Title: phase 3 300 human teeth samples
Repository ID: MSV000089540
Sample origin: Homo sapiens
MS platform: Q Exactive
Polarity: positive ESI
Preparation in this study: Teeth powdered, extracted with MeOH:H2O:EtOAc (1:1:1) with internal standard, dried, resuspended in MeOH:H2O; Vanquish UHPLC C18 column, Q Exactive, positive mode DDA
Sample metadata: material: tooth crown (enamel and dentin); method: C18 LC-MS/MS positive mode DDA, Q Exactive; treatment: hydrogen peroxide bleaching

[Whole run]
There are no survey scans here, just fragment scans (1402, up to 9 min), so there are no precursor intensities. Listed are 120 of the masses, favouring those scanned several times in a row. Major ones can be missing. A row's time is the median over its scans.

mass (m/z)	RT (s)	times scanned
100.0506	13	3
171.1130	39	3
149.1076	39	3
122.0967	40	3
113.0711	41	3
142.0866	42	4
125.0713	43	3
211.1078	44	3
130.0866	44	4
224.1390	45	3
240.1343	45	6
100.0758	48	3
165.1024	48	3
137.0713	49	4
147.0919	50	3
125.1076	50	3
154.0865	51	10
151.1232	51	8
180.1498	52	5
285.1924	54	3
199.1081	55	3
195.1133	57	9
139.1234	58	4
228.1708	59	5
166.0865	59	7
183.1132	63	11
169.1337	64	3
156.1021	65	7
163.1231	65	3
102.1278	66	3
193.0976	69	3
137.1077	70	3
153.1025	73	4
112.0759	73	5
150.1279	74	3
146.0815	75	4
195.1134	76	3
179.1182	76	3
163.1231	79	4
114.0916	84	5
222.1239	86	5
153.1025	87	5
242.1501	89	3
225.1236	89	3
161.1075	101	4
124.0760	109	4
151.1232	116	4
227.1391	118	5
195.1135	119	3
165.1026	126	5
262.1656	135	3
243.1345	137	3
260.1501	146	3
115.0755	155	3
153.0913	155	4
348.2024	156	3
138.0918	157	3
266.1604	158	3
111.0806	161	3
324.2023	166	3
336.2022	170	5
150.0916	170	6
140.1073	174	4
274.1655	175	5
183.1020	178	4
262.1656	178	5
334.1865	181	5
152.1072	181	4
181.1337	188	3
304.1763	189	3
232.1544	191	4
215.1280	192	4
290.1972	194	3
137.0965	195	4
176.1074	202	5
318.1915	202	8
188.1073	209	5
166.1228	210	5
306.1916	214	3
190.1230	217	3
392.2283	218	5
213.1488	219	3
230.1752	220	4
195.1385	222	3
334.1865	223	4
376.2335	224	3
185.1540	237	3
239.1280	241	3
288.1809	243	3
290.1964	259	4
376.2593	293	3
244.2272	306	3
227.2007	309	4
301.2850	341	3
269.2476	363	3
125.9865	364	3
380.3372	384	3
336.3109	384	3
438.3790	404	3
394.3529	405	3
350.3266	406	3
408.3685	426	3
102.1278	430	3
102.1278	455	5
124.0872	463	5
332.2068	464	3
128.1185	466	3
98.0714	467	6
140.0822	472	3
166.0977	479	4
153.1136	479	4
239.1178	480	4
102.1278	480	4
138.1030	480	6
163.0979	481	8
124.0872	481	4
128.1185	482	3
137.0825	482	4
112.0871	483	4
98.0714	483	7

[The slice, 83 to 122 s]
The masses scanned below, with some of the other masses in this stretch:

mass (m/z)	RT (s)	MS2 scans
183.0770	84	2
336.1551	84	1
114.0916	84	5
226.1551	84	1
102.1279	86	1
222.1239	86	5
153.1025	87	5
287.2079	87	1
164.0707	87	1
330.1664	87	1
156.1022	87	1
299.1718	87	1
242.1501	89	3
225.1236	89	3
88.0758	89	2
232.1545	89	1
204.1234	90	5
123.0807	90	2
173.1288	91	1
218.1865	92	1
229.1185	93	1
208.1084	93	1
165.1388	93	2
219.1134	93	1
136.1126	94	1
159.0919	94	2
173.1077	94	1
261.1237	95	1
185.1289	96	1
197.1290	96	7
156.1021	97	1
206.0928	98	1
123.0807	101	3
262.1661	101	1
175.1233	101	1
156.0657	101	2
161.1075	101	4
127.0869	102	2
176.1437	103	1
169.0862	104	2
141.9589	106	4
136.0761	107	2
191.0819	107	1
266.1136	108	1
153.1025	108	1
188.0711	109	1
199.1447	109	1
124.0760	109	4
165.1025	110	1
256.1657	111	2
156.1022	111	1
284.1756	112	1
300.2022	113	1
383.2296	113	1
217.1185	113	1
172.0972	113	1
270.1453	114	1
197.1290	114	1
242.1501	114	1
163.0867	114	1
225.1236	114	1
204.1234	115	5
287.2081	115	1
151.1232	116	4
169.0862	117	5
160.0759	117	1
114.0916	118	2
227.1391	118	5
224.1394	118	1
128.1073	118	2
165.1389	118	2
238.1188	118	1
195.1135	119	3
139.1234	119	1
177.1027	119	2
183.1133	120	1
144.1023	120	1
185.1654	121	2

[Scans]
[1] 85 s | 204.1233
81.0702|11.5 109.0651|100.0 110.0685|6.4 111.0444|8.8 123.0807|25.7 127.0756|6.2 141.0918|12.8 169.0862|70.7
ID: Likely formula C9H14O4 ([M+NH4]+, ion C9H18NO4+). Confidence 0.97. Likely class: Lactones.
Fragment ions:
169.0862 = C9H13O3+
141.0918 = C8H13O2+
127.0756 = C7H11O2+
123.0807 = C8H11O+
111.0444 = C6H7O2+
109.0651 = C7H9O+
81.0702 = C6H9+
Ranked candidates for C9H14O4 [M+NH4]+:
3-(2,2-dimethyl-5-oxooxolan-3-yl)propanoic acid, CC1(C)OC(=O)CC1CCC(=O)O 6%
3-hydroxy-5,5-dimethyl-3-(2-oxopropyl)oxolan-2-one, CC(=O)CC1(O)CC(C)(C)OC1=O 4%
other 90%

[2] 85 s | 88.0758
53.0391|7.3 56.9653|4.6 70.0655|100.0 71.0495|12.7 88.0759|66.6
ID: Likely formula C4H9NO ([M+H]+, ion C4H10NO+). Confidence 0.86.
Fragment ions:
88.0759 = precursor
71.0495 = C4H7O+
70.0655 = C4H8N+
53.0391 = C4H5+
Ranked candidates for C4H9NO [M+H]+:
3-aminobut-3-en-2-ol, C=C(N)C(C)O 8%
1-aminobut-3-en-1-ol, C=CCC(N)O 4%
2-methylazetidin-2-ol, CC1(O)CCN1 4%
other 84%

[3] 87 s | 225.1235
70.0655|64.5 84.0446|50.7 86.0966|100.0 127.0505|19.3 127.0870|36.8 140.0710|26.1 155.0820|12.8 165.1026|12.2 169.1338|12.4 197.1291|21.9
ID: Composition C11H17N2O3+; not identified further. Confidence 0.99.
Fragment ions:
197.1291 = C10H17N2O2+
169.1338 = C9H17N2O+
165.1026 = C9H13N2O+
155.0820 = C7H11N2O2+
140.0710 = C7H10NO2+
127.0870 = C6H11N2O+
127.0505 = C5H7N2O2+
86.0966 = C5H12N+
84.0446 = C4H6NO+
70.0655 = C4H8N+

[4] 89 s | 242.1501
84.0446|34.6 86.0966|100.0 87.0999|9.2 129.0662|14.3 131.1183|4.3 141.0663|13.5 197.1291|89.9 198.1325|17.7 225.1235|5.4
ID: [M+H]+ of C11H19N3O3; a weak lead is CC(C)CC1NC(=O)C(CCC(N)=O)NC1=O or something close to it. Confidence 0.51. Likely class: Carboxylic acids and derivatives.
Fragment ions:
225.1235 = C11H17N2O3+
197.1291 = C10H17N2O2+
141.0663 = C6H9N2O2+
131.1183 = C6H15N2O+
129.0662 = C5H9N2O2+
86.0966 = C5H12N+
84.0446 = C4H6NO+

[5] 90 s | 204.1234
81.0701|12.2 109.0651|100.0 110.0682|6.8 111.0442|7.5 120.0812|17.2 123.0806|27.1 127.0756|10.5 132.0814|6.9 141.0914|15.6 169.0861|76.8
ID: Composition C9H18NO4+; not identified further. Confidence 1.00. Likely class: Lactones.
Fragment ions:
169.0861 = C9H13O3+
141.0914 = C8H13O2+
127.0756 = C7H11O2+
123.0806 = C8H11O+
111.0442 = C6H7O2+
109.0651 = C7H9O+
81.0701 = C6H9+

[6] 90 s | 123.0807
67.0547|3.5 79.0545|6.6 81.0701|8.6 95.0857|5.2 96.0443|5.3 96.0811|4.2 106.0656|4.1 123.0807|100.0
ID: Likely formula C8H10O ([M+H]+, ion C8H11O+). Confidence 0.96.
Fragment ions:
123.0807 = precursor
95.0857 = C7H11+
81.0701 = C6H9+
79.0545 = C6H7+
67.0547 = C5H7+

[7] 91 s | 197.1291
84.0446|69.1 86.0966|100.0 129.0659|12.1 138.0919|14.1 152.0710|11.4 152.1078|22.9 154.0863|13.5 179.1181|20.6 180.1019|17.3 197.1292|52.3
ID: Composition C10H17N2O2+; not identified further. Confidence 0.93. Likely class: Carboxylic acids and derivatives.
Fragment ions:
197.1292 = precursor
180.1019 = C10H14NO2+
179.1181 = C10H15N2O+
154.0863 = C8H12NO2+
152.1078 = C9H14NO+
152.0710 = C8H10NO2+
138.0919 = C8H12NO+
129.0659 = C5H9N2O2+
86.0966 = C5H12N+
84.0446 = C4H6NO+

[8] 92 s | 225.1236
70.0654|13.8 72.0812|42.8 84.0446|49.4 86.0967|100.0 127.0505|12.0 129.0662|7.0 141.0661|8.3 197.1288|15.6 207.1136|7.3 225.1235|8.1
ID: Comes out with scan 4, and together they fit one molecule, C11H19N3O3, as [M+H]+ there and [M+H-NH3]+ here. So this ion is probably C11H17N2O3+.
Fragment ions:
225.1235 = precursor
207.1136 = C11H15N2O2+
197.1288 = C10H17N2O2+
141.0661 = C6H9N2O2+
129.0662 = C5H9N2O2+
127.0505 = C5H7N2O2+
86.0967 = C5H12N+
84.0446 = C4H6NO+
72.0812 = C4H10N+
70.0654 = C4H8N+

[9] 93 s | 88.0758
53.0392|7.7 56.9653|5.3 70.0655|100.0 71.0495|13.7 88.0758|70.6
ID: Likely formula C4H9NO ([M+H]+, ion C4H10NO+). Confidence 0.86.
Fragment ions:
88.0758 = precursor
71.0495 = C4H7O+
70.0655 = C4H8N+
53.0392 = C4H5+
Ranked candidates for C4H9NO [M+H]+:
3-aminobut-3-en-2-ol, C=C(N)C(C)O 8%
1-aminobut-3-en-1-ol, C=CCC(N)O 4%
2-methylazetidin-2-ol, CC1(O)CCN1 4%
other 84%

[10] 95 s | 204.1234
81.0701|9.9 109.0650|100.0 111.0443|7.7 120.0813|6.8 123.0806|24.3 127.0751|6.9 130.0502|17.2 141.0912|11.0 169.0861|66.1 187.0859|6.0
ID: Likely formula C9H14O4 ([M+NH4]+, ion C9H18NO4+). Confidence 0.96. Likely class: Lactones.
Fragment ions:
169.0861 = C9H13O3+
141.0912 = C8H13O2+
127.0751 = C7H11O2+
123.0806 = C8H11O+
111.0443 = C6H7O2+
109.0650 = C7H9O+
81.0701 = C6H9+
Ranked candidates for C9H14O4 [M+NH4]+:
3-(2,2-dimethyl-5-oxooxolan-3-yl)propanoic acid, CC1(C)OC(=O)CC1CCC(=O)O 6%
3-hydroxy-5,5-dimethyl-3-(2-oxopropyl)oxolan-2-one, CC(=O)CC1(O)CC(C)(C)OC1=O 4%
other 90%

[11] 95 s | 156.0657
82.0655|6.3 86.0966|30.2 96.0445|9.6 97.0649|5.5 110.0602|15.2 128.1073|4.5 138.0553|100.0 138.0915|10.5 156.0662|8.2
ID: Likely formula C7H9NO3 ([M+H]+, ion C7H10NO3+). Confidence 0.95.
Fragment ions:
156.0662 = precursor
138.0553 = C7H8NO2+
110.0602 = C6H8NO+
97.0649 = C6H9O+
96.0445 = C5H6NO+
82.0655 = C5H8N+
Ranked candidates for C7H9NO3 [M+H]+:
3-(5-oxo-1,2-dihydropyrrol-4-yl)propanoic acid, O=C(O)CCC1=CCNC1=O 21%
3-(5-methyl-1,3-oxazol-4-yl)propanoic acid, Cc1ocnc1CCC(=O)O 5%
other 74%

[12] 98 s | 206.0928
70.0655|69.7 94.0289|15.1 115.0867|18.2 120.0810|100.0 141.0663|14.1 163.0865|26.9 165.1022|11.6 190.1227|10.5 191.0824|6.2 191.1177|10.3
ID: Ion formula probably C10H12N3O2+. Confidence 0.56.
Fragment ions:
163.0865 = C9H11N2O+
141.0663 = C6H9N2O2+
120.0810 = C8H10N+
94.0289 = C5H4NO+
70.0655 = C4H8N+

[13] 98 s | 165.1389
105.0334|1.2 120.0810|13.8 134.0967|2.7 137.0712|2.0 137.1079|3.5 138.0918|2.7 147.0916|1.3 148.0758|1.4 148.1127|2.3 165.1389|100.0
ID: Composition C10H17N2+; not identified further. Confidence 0.99.
Fragment ions:
165.1389 = precursor
148.1127 = C10H14N+
137.1079 = C8H13N2+
134.0967 = C9H12N+
120.0810 = C8H10N+

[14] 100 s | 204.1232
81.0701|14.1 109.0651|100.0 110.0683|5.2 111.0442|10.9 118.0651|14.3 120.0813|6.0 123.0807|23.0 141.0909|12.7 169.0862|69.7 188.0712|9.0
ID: Composition C9H18NO4+; not identified further. Confidence 1.00. Likely class: Lactones.
Fragment ions:
169.0862 = C9H13O3+
141.0909 = C8H13O2+
123.0807 = C8H11O+
111.0442 = C6H7O2+
109.0651 = C7H9O+
81.0701 = C6H9+

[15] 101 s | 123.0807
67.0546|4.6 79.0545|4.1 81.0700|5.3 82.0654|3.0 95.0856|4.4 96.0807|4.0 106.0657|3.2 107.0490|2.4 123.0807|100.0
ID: Likely formula C8H10O ([M+H]+, ion C8H11O+). Confidence 0.96.
Fragment ions:
123.0807 = precursor
107.0490 = C7H7O+
95.0856 = C7H11+
81.0700 = C6H9+
79.0545 = C6H7+
67.0546 = C5H7+

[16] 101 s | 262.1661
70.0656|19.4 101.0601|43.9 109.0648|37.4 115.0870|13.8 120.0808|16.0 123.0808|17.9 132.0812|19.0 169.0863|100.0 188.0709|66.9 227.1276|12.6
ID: Likely formula C12H20O5 ([M+NH4]+, ion C12H24NO5+). Confidence 0.75.
Fragment ions:
227.1276 = C12H19O4+
169.0863 = C9H13O3+
123.0808 = C8H11O+
109.0648 = C7H9O+
101.0601 = C5H9O2+

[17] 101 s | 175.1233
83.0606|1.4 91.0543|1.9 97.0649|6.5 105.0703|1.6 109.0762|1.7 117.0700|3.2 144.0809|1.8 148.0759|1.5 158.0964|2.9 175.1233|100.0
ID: Composition C11H15N2+; not identified further. Confidence 0.98.
Fragment ions:
175.1233 = precursor
158.0964 = C11H12N+
144.0809 = C10H10N+
117.0700 = C9H9+
109.0762 = C6H9N2+
105.0703 = C8H9+
91.0543 = C7H7+
83.0606 = C4H7N2+

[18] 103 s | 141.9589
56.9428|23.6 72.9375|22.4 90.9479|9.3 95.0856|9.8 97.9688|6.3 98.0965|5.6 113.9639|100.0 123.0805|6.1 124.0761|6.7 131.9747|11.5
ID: Probably not a sample metabolite as such: iron adduct ion, FeC3H4NO2+. Confidence 0.97.

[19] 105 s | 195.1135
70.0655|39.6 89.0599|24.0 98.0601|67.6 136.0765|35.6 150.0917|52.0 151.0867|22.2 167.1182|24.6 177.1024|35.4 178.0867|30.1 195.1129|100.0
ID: Composition C10H15N2O2+; not identified further. Confidence 1.00.
Fragment ions:
195.1129 = precursor
178.0867 = C10H12NO2+
177.1024 = C10H13N2O+
167.1182 = C9H15N2O+
151.0867 = C8H11N2O+
150.0917 = C9H12NO+
136.0765 = C8H10NO+
98.0601 = C5H8NO+
70.0655 = C4H8N+

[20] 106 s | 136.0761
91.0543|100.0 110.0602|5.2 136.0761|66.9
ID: Composition C8H10NO+; not identified further. Confidence 1.00. Likely class: Benzene and substituted derivatives.
Fragment ions:
136.0761 = precursor
110.0602 = C6H8NO+
91.0543 = C7H7+

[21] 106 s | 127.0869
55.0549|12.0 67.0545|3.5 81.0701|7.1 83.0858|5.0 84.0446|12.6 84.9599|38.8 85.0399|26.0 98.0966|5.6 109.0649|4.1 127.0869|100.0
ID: Likely formula C6H10N2O ([M+H]+, ion C6H11N2O+).

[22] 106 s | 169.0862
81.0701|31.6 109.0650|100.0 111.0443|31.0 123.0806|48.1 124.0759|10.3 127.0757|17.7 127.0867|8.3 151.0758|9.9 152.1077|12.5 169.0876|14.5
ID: Likely formula C9H12O3 ([M+H]+, ion C9H13O3+). Confidence 0.93.
Fragment ions:
169.0876 = precursor
151.0758 = C9H11O2+
127.0757 = C7H11O2+
123.0806 = C8H11O+
111.0443 = C6H7O2+
109.0650 = C7H9O+
81.0701 = C6H9+
Ranked candidates for C9H12O3 [M+H]+:
3-methyl-2-(3-oxobutyl)-2H-furan-5-one, CC(=O)CCC1OC(=O)C=C1C 22%
3,5-dimethyl-5-(2-oxopropyl)furan-2-one, CC(=O)CC1(C)C=C(C)C(=O)O1 10%
CC(=O)CCC1=C(C)COC1=O (in silico) 5%
other 63%

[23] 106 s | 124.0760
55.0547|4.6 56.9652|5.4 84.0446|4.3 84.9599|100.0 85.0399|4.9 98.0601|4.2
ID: Composition C7H10NO+; not identified further. A better scan would help confirm this. Much of the strong signal is not assigned to this ion.

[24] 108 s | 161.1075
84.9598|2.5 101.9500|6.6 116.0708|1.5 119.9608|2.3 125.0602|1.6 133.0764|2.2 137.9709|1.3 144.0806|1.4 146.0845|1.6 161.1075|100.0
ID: Ion formula probably C10H13N2+. A better scan would help confirm this.

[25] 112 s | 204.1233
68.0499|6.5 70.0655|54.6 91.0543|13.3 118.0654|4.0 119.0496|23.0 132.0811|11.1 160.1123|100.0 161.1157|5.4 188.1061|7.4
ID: Composition C9H18NO4+; not identified further. A better scan would help confirm this. Confidence 0.98.
Fragment ions:
119.0496 = C8H7O+
91.0543 = C7H7+

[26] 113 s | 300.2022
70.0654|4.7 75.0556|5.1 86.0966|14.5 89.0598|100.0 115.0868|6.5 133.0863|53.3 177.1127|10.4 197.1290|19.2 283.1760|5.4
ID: Likely Hexaethylene glycol, OCCOCCOCCOCCOCCOCCO (C12H26O7, [M+NH4]+). Confidence 0.72.
Fragment ions:
283.1760 = C12H27O7+
133.0863 = C6H13O3+
89.0598 = C4H9O2+
Ranked candidates for C12H26O7 [M+NH4]+:
Hexaethylene glycol, OCCOCCOCCOCCOCCOCCO 72%
other 28%

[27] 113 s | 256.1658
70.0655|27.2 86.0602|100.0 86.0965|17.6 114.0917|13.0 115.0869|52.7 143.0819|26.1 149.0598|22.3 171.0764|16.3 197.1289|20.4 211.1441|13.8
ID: Ion formula probably C12H22N3O3+. Confidence 0.82. Likely class: Carboxylic acids and derivatives.
Fragment ions:
211.1441 = C11H19N2O2+
197.1289 = C10H17N2O2+
171.0764 = C7H11N2O3+
149.0598 = C9H9O2+
143.0819 = C6H11N2O2+
115.0869 = C5H11N2O+
114.0917 = C6H12NO+
86.0965 = C5H12N+
86.0602 = C4H8NO+
70.0655 = C4H8N+

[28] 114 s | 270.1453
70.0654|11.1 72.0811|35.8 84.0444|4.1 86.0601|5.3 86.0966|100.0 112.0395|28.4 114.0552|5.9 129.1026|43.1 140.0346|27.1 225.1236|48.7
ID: Ion formula probably C12H20N3O4+. Confidence 0.59.
Fragment ions:
225.1236 = C11H17N2O3+
140.0346 = C6H6NO3+
129.1026 = C6H13N2O+
114.0552 = C5H8NO2+
112.0395 = C5H6NO2+
86.0966 = C5H12N+
86.0601 = C4H8NO+
84.0444 = C4H6NO+
72.0811 = C4H10N+
70.0654 = C4H8N+

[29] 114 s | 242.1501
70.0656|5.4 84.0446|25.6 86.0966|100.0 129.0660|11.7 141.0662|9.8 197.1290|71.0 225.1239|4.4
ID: [M+H]+ of C11H19N3O3; a weak lead is CC(C)CC1NC(=O)C(CCC(N)=O)NC1=O or something close to it. Confidence 0.51. Likely class: Carboxylic acids and derivatives.
Fragment ions:
225.1239 = C11H17N2O3+
197.1290 = C10H17N2O2+
141.0662 = C6H9N2O2+
129.0660 = C5H9N2O2+
86.0966 = C5H12N+
84.0446 = C4H6NO+
70.0656 = C4H8N+

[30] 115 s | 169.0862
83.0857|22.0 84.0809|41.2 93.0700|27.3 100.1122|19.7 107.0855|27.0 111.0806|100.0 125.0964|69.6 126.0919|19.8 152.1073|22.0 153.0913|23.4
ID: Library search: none. Formula: undetermined. Mass differences fit CO2 to 125.0964, C3H2O3 to 83.0857. Small ions: 125.0964 C8H13O+, 111.0806 C7H11O+, 107.0855 C8H11+, 93.0700 C7H9+, 83.0857 C6H11+.

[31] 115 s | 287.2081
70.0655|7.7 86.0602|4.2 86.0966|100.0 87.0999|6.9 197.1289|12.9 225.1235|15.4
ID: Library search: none. Tentative formulas, best first: C13H27N4O3+, score 0.29. Small ions: 86.0966 C5H12N+, 70.0655 C4H8N+. Possible markers: 86.0966 (leucine or isoleucine immonium).

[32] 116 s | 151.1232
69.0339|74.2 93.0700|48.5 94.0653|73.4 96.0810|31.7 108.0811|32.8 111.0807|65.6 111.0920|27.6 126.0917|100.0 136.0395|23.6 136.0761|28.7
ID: Ion formula probably C9H15N2+. This spectrum alone may not be enough to confirm it. Much of the strong signal is not assigned to this ion.

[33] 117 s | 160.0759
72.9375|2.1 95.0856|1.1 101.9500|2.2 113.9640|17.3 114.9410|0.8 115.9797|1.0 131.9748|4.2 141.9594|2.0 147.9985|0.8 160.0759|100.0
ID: Composition C10H10NO+; not identified further. Another ion of the same compound would help confirm this.

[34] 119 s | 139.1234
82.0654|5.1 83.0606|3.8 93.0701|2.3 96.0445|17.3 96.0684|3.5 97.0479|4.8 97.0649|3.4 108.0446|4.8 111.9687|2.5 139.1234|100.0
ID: Likely formula C8H14N2 ([M+H]+, ion C8H15N2+).

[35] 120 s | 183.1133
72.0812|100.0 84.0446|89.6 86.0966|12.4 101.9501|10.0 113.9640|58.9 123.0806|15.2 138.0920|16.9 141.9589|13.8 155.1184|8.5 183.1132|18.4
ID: Ion formula probably C9H15N2O2+. Another ion of the same compound would help confirm this. Confidence 0.67.
Fragment ions:
183.1132 = precursor
155.1184 = C8H15N2O+
138.0920 = C8H12NO+
123.0806 = C8H11O+
86.0966 = C5H12N+
84.0446 = C4H6NO+
72.0812 = C4H10N+

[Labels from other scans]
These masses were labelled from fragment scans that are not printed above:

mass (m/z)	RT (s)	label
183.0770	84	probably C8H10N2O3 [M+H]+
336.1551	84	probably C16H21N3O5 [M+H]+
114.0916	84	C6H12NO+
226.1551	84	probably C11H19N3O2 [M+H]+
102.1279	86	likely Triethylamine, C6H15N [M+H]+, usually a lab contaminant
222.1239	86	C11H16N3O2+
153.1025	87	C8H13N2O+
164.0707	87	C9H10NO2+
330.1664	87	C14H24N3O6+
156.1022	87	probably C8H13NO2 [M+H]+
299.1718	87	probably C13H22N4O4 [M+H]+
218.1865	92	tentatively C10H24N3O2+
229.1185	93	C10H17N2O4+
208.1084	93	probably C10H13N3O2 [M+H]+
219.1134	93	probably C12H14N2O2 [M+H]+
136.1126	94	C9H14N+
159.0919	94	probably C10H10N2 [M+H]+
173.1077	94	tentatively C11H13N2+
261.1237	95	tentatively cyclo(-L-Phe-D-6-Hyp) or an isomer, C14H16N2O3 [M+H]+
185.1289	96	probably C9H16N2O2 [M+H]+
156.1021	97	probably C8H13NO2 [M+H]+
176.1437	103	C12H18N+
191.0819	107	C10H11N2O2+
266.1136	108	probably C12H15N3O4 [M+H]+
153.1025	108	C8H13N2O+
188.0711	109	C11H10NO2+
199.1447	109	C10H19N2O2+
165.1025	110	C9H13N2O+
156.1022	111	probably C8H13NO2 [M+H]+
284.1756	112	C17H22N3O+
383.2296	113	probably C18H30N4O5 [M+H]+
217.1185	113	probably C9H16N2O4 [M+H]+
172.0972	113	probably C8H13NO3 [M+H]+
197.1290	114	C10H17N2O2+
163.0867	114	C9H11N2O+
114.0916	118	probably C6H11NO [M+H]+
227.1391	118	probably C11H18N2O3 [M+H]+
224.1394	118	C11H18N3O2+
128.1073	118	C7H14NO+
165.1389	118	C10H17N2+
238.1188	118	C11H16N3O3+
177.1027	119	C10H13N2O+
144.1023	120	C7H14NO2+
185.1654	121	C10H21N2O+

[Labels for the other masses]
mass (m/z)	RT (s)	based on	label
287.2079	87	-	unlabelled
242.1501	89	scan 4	tentatively CC(C)CC1NC(=O)C(CCC(N)=O)NC1=O or an isomer, C11H19N3O3 [M+H]+
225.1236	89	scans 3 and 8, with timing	probably [M+H-NH3]+ of the molecule that gives 242.1501 (tentatively CC(C)CC1NC(=O)C(CCC(N)=O)NC1=O or an isomer)
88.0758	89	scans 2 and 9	probably C4H9NO [M+H]+
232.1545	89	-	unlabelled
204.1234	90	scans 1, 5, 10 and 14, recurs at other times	probably C9H14O4 [M+NH4]+ (perhaps background, or a peak's tail)
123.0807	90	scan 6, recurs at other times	probably C8H10O [M+H]+ (perhaps background, or a peak's tail)
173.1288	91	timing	probably [M+NH4]+ of the molecule that gives 156.1022 (C8H13NO2)
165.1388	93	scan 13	C10H17N2+
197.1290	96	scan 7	C10H17N2O2+
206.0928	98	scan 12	tentatively C10H12N3O2+
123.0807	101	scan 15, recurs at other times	probably C8H10O [M+H]+ (perhaps background, or a peak's tail)
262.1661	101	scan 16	probably C12H20O5 [M+NH4]+
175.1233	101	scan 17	C11H15N2+
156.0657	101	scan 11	probably C7H9NO3 [M+H]+
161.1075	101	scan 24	tentatively C10H13N2+
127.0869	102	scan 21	probably C6H10N2O [M+H]+
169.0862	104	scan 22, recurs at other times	probably C9H12O3 [M+H]+ (perhaps background, or a peak's tail)
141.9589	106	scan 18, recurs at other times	probably an iron adduct ion (perhaps background, or a peak's tail)
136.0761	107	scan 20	C8H10NO+
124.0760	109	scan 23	probably C7H10NO+ (the spectrum may be mixed)
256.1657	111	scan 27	tentatively C12H22N3O3+
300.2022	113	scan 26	likely Hexaethylene glycol, C12H26O7 [M+NH4]+, usually a lab contaminant
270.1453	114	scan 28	tentatively C12H20N3O4+
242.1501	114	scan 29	tentatively CC(C)CC1NC(=O)C(CCC(N)=O)NC1=O or an isomer, C11H19N3O3 [M+H]+
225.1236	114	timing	probably [M+H-NH3]+ of the molecule that gives 242.1501 (tentatively CC(C)CC1NC(=O)C(CCC(N)=O)NC1=O or an isomer)
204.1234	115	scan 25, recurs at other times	probably C9H18NO4+ (perhaps background, or a peak's tail)
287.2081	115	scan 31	unlabelled
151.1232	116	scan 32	tentatively C9H15N2+ (the spectrum may be mixed)
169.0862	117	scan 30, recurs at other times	unlabelled (perhaps background, or a peak's tail)
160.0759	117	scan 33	probably C10H10NO+
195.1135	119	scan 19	C10H15N2O2+
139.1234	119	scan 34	probably C8H14N2 [M+H]+
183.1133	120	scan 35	tentatively C9H15N2O2+

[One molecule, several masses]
- At 87 s, 2 masses probably come from one molecule, C8H13NO2: 156.1022 [M+H]+ and 173.1288 [M+NH4]+.
- At 89 s, 2 masses probably come from one molecule, tentatively CC(C)CC1NC(=O)C(CCC(N)=O)NC1=O or an isomer (C11H19N3O3): 242.1501 [M+H]+ and 225.1236 [M+H-NH3]+.
- At 114 s, 2 masses probably come from one molecule, tentatively CC(C)CC1NC(=O)C(CCC(N)=O)NC1=O or an isomer (C11H19N3O3): 242.1501 [M+H]+ and 225.1236 [M+H-NH3]+.